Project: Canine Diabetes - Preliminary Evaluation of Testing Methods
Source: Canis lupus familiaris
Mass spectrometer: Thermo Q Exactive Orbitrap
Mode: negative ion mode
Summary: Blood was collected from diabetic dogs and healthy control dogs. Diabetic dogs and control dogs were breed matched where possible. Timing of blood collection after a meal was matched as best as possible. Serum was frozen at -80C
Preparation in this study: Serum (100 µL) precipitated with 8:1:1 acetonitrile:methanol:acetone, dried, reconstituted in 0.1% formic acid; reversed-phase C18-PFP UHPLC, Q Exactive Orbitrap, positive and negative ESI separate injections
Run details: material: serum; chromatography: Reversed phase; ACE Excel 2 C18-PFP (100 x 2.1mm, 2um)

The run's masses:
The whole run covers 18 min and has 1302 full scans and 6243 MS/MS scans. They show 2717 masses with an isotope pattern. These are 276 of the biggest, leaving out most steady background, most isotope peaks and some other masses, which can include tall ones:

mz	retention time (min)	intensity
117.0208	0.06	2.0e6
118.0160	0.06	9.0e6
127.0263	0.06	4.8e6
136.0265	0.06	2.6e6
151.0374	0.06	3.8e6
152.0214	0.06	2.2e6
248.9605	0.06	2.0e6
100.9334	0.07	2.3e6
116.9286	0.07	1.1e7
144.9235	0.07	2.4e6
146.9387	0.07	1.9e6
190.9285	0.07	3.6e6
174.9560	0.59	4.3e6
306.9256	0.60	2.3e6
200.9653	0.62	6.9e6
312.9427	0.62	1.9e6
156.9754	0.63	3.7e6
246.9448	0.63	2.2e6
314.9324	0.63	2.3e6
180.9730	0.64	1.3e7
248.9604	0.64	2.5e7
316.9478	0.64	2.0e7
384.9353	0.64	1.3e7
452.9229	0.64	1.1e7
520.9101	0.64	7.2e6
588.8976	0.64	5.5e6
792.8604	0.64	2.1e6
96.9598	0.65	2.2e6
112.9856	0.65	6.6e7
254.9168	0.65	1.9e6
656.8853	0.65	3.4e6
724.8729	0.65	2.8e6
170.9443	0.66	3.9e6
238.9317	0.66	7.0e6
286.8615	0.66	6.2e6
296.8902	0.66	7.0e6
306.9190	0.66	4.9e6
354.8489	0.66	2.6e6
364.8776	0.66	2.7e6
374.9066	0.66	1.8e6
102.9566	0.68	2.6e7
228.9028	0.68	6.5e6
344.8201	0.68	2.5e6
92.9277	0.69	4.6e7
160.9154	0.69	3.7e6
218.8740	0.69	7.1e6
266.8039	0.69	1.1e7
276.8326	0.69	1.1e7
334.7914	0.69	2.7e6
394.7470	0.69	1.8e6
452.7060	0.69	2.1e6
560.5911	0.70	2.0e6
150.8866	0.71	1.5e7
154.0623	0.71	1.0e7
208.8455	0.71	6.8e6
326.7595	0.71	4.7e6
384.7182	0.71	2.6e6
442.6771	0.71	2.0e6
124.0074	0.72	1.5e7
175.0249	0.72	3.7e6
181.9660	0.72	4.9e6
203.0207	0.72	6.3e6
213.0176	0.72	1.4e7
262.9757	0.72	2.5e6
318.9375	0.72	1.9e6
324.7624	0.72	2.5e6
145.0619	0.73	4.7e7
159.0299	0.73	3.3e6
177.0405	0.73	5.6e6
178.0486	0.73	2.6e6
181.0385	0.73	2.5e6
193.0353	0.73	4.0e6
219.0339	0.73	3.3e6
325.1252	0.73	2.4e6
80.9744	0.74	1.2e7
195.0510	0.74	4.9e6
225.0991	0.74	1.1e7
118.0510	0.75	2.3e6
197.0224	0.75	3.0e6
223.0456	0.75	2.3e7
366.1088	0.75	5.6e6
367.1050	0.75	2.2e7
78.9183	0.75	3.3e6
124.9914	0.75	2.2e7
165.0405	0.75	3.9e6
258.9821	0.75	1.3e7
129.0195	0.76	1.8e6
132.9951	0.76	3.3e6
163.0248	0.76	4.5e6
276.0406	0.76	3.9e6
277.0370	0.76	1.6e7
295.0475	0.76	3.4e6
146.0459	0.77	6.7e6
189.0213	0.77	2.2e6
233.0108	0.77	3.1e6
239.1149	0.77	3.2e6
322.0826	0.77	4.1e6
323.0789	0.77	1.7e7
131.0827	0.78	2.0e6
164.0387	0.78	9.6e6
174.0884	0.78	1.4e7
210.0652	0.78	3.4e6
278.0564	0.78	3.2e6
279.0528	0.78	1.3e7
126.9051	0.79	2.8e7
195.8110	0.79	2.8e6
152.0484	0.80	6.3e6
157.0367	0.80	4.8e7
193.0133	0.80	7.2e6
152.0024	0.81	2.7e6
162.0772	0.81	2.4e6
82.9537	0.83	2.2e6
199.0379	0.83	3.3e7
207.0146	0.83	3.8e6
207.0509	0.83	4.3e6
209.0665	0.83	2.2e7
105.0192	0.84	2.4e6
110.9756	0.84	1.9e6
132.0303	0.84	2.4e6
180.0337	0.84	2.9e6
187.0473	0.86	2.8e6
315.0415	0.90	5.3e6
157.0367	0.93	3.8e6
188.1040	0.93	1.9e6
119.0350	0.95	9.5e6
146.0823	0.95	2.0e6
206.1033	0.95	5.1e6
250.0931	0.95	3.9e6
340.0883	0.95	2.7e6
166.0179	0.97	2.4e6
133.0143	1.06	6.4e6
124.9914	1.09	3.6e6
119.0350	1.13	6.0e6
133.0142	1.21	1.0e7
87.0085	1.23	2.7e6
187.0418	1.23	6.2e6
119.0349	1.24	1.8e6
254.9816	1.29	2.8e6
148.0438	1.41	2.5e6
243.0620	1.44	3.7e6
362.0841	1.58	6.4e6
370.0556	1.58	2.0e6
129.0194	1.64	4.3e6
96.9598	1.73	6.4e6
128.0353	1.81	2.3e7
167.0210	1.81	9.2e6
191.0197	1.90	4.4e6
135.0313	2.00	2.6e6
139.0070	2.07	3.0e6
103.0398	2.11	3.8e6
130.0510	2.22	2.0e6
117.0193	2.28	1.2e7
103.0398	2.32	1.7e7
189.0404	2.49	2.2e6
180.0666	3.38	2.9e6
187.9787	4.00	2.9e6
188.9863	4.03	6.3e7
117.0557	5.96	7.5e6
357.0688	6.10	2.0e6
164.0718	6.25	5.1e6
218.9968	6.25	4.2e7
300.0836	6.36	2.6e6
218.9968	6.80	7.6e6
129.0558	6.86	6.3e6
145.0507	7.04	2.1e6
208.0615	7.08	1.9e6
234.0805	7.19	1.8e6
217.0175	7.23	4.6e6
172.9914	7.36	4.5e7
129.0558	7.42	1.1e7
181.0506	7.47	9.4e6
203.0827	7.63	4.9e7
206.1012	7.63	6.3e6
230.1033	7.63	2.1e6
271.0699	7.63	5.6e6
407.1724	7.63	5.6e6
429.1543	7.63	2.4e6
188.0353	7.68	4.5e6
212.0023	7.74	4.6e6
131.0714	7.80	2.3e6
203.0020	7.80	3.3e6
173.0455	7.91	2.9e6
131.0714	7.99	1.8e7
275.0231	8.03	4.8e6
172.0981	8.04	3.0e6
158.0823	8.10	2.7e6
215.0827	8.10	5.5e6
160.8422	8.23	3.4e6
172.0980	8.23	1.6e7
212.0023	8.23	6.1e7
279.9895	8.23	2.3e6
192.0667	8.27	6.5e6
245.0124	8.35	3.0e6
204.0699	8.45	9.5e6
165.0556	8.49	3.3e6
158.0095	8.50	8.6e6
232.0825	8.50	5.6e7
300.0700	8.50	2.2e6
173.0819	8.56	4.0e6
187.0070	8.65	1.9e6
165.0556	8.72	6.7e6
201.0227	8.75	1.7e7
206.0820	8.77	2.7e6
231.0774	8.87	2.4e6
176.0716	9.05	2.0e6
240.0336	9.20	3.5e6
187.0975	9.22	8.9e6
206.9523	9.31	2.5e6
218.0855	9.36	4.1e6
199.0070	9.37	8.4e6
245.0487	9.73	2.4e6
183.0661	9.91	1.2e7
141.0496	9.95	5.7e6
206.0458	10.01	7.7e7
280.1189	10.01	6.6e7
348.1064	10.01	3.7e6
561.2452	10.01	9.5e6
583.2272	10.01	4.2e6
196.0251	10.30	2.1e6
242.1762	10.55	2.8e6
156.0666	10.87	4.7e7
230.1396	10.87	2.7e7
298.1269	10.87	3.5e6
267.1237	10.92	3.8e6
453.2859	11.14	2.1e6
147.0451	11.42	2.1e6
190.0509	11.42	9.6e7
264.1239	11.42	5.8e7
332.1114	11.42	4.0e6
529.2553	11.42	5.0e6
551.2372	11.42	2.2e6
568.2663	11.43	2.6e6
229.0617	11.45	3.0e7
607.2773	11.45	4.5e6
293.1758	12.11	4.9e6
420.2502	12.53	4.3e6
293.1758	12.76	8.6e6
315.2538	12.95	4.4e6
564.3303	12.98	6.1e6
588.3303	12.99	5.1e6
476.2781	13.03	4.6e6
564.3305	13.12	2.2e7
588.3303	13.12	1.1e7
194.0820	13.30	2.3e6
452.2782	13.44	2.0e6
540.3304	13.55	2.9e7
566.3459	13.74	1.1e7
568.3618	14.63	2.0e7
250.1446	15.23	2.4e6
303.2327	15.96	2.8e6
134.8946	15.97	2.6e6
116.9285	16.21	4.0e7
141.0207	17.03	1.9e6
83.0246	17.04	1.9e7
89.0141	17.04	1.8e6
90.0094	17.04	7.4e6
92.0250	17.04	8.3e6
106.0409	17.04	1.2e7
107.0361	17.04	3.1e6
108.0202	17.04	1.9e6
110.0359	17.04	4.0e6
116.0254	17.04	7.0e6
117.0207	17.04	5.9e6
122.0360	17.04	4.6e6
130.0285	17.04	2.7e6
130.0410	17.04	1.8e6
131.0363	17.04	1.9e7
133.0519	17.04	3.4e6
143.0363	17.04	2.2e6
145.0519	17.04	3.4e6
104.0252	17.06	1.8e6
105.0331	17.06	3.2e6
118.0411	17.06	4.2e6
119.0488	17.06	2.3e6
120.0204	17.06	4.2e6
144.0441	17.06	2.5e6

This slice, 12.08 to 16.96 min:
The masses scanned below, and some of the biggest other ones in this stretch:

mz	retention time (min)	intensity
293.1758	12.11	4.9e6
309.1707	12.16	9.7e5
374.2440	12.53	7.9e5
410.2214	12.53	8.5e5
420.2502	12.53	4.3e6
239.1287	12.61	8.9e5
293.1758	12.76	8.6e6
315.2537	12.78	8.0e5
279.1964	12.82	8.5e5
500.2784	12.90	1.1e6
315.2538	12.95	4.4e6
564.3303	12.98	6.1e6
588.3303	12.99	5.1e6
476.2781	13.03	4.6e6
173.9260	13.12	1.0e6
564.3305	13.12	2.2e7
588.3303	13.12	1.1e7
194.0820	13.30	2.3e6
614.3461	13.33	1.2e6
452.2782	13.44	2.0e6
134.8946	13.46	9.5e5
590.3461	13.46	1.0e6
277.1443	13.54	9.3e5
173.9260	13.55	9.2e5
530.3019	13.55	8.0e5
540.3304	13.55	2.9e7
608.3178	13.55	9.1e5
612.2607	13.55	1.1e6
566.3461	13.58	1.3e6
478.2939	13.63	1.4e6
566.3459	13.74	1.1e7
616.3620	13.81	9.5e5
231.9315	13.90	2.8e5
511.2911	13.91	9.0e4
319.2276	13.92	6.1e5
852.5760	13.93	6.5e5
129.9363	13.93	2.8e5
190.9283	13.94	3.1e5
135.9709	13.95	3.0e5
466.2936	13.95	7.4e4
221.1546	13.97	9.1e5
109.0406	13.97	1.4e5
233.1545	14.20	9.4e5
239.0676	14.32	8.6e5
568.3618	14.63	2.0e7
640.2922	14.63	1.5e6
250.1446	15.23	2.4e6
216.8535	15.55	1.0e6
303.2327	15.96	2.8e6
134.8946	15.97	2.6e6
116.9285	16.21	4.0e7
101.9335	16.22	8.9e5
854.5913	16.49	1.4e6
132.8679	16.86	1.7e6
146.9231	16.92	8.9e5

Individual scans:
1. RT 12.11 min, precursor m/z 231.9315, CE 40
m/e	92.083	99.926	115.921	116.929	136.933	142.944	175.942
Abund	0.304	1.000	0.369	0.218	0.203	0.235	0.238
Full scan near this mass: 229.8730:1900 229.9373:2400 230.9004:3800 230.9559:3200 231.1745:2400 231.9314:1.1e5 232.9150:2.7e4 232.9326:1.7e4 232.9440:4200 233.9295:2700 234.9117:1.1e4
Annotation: Reads as inorganic or metal-containing ion. Estimated probability 0.80.

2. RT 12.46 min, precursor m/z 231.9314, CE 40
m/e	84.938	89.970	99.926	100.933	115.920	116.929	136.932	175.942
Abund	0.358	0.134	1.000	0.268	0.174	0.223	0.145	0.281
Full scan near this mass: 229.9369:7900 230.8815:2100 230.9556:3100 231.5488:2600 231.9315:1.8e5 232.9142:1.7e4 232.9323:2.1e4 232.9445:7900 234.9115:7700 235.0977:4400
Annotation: Reads as inorganic or metal-containing ion. Estimated probability 0.80.

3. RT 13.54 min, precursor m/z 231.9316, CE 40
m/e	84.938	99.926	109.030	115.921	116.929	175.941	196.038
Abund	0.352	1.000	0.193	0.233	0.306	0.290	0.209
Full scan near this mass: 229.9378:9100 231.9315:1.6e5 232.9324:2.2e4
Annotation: Reads as inorganic or metal-containing ion. Estimated probability 0.80.

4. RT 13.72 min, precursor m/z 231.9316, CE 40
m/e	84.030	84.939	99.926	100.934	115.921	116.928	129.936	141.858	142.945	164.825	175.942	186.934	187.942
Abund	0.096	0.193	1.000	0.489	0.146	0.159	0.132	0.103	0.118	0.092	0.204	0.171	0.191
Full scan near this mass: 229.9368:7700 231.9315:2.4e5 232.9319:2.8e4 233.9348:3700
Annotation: Reads as inorganic or metal-containing ion. Estimated probability 0.80.

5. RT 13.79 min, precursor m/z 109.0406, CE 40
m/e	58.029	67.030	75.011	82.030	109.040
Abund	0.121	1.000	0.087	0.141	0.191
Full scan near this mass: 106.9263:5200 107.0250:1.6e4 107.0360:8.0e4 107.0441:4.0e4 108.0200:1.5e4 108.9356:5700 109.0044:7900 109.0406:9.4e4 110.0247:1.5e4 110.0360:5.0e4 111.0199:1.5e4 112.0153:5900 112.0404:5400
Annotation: Ion C5H5N2O-, likely [M-H]- of C5H6N2O; structure open. Estimated probability 0.99.
Peak assignments: 67.030 C3H3N2- | 82.030 C4H4NO- | 109.040 C5H5N2O- (precursor)
Candidates for C5H6N2O [M-H]-, with the chance of each: N-[(Z)-2-cyanoethenyl]acetamide, CC(=O)NC=CC#N, p=33% | N-(1-cyanoethenyl)acetamide, C=C(C#N)NC(C)=O, p=12% | 1-Acetylimidazole, CC(=O)n1ccnc1, p=4% | not listed, p=51%

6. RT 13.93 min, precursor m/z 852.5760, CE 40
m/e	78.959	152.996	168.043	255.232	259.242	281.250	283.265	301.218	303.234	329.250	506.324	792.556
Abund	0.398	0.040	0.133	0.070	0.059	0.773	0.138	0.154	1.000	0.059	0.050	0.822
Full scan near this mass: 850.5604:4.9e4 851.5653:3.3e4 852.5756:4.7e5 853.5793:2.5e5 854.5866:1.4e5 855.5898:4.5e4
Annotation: Level 3: PC 18:1_20:4 | C46H82NO8P | [M+HCOO]-.
Peak assignments: 78.959 O3P- | 152.996 C3H6O5P- | 168.043 C4H11NO4P- | 283.265 C18H35O2- | 301.218 C20H29O2- | 303.234 C20H31O2- | 329.250 C22H33O2- | 792.556 C45H79NO8P-

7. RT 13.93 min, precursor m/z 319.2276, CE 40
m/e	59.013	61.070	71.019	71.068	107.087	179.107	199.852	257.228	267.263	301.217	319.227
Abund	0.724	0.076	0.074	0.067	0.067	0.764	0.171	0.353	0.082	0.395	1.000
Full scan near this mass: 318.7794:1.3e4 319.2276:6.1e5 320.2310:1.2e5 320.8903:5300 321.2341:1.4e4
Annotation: Ion C20H31O3-, likely [M-H]- of C20H32O3; structure open. Estimated probability 0.93.
Peak assignments: 59.013 C2H3O2- | 107.087 C8H11- | 179.107 C11H15O2- | 257.228 C19H29- | 301.217 C20H29O2- | 319.227 C20H31O3- (precursor)

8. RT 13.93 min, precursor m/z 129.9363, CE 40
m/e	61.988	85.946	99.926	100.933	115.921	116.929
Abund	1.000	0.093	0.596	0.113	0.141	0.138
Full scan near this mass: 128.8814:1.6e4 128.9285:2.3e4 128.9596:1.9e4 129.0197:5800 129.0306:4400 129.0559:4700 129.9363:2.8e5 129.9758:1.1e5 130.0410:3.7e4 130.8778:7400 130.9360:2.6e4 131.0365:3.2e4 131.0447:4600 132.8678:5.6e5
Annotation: Reads as inorganic or metal-containing ion. Estimated probability 0.80.

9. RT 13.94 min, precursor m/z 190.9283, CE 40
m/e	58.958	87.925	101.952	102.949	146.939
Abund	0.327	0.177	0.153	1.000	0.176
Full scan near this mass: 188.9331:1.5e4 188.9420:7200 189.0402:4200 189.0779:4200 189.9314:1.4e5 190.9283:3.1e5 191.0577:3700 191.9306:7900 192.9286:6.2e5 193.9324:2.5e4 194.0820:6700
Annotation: Reads as inorganic or metal-containing ion. Estimated probability 0.80.

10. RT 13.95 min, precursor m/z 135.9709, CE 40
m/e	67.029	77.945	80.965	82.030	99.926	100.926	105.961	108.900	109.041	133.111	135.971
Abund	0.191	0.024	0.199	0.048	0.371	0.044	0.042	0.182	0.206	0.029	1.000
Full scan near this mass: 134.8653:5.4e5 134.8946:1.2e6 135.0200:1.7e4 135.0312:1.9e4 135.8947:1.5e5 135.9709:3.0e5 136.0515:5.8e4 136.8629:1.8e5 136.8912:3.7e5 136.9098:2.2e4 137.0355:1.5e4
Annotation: Ion C2H2NO4S-, likely [M-H]- of C2H3NO4S; structure open.

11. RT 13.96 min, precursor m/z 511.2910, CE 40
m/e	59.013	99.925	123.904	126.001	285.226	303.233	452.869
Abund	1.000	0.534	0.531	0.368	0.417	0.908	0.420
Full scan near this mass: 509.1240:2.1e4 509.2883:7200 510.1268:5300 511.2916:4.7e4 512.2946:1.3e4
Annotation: Ion formula probably C27H43O9-.

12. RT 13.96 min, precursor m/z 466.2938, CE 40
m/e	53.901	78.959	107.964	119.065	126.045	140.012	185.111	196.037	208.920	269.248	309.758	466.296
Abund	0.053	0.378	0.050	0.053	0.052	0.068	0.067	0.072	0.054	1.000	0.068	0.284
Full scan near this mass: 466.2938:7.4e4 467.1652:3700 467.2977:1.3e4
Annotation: Lipid: LPE 17:0 (C22H46NO7P, [M-H]-).
Peak assignments: 78.959 O3P- | 140.012 C2H7NO4P- | 269.248 C17H33O2- | 466.296 C22H45NO7P- (precursor)

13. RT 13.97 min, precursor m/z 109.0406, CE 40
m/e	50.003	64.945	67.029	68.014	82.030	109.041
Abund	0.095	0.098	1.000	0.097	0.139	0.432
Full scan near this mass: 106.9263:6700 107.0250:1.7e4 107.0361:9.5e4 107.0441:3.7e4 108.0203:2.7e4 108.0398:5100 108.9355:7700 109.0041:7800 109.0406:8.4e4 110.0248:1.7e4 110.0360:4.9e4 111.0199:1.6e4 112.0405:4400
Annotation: Ion C5H5N2O-, likely [M-H]- of C5H6N2O; structure open. Estimated probability 0.97.
Peak assignments: 50.003 C3N- | 67.029 C3H3N2- | 68.014 C3H2NO- | 82.030 C4H4NO- | 109.041 C5H5N2O- (precursor)
Candidates for C5H6N2O [M-H]-, with the chance of each: N-[(Z)-2-cyanoethenyl]acetamide, CC(=O)NC=CC#N, p=33% | N-(1-cyanoethenyl)acetamide, C=C(C#N)NC(C)=O, p=12% | 1-Acetylimidazole, CC(=O)n1ccnc1, p=4% | not listed, p=51%

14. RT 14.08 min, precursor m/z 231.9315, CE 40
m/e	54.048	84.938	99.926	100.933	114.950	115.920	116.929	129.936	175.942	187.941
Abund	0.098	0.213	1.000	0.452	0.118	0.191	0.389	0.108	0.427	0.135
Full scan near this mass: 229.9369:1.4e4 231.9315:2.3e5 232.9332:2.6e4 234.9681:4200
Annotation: Reads as inorganic or metal-containing ion. Estimated probability 0.80.

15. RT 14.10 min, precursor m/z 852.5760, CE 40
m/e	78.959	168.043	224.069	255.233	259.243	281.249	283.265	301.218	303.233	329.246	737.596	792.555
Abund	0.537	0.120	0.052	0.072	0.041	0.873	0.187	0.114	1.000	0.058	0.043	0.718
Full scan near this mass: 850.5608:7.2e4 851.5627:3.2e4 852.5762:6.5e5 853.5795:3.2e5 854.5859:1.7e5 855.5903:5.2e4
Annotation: Level 3: PC 18:1_20:4 | C46H82NO8P | [M+HCOO]-.
Peak assignments: 78.959 O3P- | 168.043 C4H11NO4P- | 224.069 C7H15NO5P- | 255.233 C16H31O2- | 259.243 C19H31- | 281.249 C18H33O2- | 283.265 C18H35O2- | 301.218 C20H29O2- | 303.233 C20H31O2- | 792.555 C45H79NO8P-

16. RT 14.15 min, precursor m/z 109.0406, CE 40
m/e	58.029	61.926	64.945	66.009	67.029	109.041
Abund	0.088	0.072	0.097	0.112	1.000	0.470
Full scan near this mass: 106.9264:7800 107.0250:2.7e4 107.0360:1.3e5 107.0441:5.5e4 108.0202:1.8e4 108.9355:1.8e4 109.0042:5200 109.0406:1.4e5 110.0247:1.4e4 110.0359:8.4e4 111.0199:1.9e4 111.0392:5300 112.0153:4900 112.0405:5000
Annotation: Ion C5H5N2O-, likely [M-H]- of C5H6N2O; structure open. Estimated probability 0.78.
Peak assignments: 67.029 C3H3N2- | 109.041 C5H5N2O- (precursor)

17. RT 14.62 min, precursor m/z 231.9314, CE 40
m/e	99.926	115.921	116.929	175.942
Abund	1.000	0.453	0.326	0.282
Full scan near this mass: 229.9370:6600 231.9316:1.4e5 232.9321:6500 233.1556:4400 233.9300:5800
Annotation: Reads as inorganic or metal-containing ion. Estimated probability 0.80.

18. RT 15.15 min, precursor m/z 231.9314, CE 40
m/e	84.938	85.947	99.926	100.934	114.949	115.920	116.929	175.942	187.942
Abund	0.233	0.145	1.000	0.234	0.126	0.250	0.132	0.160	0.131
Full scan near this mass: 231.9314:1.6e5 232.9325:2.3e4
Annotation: Reads as inorganic or metal-containing ion. Estimated probability 0.80.

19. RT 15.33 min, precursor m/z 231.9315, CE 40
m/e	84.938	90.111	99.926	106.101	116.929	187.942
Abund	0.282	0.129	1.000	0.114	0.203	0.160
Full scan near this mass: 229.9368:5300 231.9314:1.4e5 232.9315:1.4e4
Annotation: Reads as inorganic or metal-containing ion. Estimated probability 0.80.

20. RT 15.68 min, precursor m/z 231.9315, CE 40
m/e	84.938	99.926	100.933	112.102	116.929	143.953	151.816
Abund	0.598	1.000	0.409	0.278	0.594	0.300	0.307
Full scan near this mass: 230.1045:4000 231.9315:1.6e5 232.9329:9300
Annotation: Reads as inorganic or metal-containing ion. Estimated probability 0.80.

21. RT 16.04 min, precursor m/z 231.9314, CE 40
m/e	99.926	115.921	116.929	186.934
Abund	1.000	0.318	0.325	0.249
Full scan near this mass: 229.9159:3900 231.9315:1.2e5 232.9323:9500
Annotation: Reads as inorganic or metal-containing ion. Estimated probability 0.65.

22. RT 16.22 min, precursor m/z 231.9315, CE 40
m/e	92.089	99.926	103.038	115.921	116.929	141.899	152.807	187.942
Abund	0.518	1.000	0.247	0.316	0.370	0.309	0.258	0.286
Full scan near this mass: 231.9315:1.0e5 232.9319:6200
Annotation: Reads as inorganic or metal-containing ion. Estimated probability 0.80.

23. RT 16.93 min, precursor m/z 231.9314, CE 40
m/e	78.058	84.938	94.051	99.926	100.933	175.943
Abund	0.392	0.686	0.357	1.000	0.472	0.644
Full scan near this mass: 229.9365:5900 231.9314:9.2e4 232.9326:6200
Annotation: Reads as inorganic or metal-containing ion. Estimated probability 0.65.

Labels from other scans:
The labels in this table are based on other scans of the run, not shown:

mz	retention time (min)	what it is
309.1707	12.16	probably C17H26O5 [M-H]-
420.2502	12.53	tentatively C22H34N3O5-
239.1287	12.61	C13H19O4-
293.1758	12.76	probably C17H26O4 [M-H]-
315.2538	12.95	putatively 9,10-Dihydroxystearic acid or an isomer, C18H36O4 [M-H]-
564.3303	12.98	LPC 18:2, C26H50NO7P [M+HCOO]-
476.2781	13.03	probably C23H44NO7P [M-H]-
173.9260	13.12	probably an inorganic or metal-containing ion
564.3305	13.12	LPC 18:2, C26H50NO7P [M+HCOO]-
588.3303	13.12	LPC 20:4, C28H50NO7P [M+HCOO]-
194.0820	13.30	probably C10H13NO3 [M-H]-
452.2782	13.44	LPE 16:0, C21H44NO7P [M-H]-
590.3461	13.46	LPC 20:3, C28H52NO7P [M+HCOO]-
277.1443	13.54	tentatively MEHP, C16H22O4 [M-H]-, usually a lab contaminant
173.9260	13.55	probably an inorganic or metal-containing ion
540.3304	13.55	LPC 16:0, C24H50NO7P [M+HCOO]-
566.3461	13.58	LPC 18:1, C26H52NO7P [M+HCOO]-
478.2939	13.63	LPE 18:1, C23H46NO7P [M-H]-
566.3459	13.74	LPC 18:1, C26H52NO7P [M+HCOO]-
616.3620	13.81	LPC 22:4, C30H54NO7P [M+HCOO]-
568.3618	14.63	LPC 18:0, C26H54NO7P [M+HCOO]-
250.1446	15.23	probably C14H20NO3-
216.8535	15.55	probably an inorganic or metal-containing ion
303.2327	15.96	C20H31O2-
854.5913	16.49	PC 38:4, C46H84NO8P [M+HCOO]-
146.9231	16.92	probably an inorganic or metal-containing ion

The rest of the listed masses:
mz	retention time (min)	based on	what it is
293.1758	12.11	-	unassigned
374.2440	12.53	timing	probably [M-H]- of the molecule that gives 420.2502 (tentatively C21H33N3O3)
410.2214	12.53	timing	probably [M+Cl]- of the molecule that gives 420.2502 (tentatively C21H33N3O3)
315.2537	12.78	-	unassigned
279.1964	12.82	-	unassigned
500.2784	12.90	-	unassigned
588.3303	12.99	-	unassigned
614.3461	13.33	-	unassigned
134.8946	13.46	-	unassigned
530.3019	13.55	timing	probably [M+Cl]- of the molecule that gives 540.3304 (LPC 16:0)
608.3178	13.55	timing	probably [M+HCOO+HCOONa]- of the molecule that gives 540.3304 (LPC 16:0)
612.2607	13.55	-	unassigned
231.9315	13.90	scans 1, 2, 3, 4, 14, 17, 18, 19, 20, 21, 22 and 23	probably an inorganic or metal-containing ion
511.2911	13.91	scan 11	tentatively C27H43O9-
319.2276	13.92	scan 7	probably C20H32O3 [M-H]-
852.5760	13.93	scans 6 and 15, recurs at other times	PC 18:1_20:4, C46H82NO8P [M+HCOO]- (perhaps background, or a peak's tail)
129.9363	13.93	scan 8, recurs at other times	probably an inorganic or metal-containing ion (perhaps background, or a peak's tail)
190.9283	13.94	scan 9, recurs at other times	probably an inorganic or metal-containing ion (perhaps background, or a peak's tail)
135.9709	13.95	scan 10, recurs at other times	probably C2H3NO4S [M-H]- (perhaps background, or a peak's tail)
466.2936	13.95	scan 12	LPE 17:0, C22H46NO7P [M-H]-
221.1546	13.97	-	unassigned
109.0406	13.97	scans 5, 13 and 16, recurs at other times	probably C5H6N2O [M-H]- (perhaps background, or a peak's tail)
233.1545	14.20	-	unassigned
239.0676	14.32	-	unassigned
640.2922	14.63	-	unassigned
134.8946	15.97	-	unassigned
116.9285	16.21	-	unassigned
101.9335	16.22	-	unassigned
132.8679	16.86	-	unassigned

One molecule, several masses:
- At 12.53 min, 3 masses probably come from one molecule, C21H33N3O3: 420.2502 [M+HCOO]-, 374.2440 [M-H]- and 410.2214 [M+Cl]-.
- At 13.55 min, 3 masses probably come from one molecule, LPC 16:0 (C24H50NO7P): 540.3304 [M+HCOO]-, 530.3019 [M+Cl]- and 608.3178 [M+HCOO+HCOONa]-.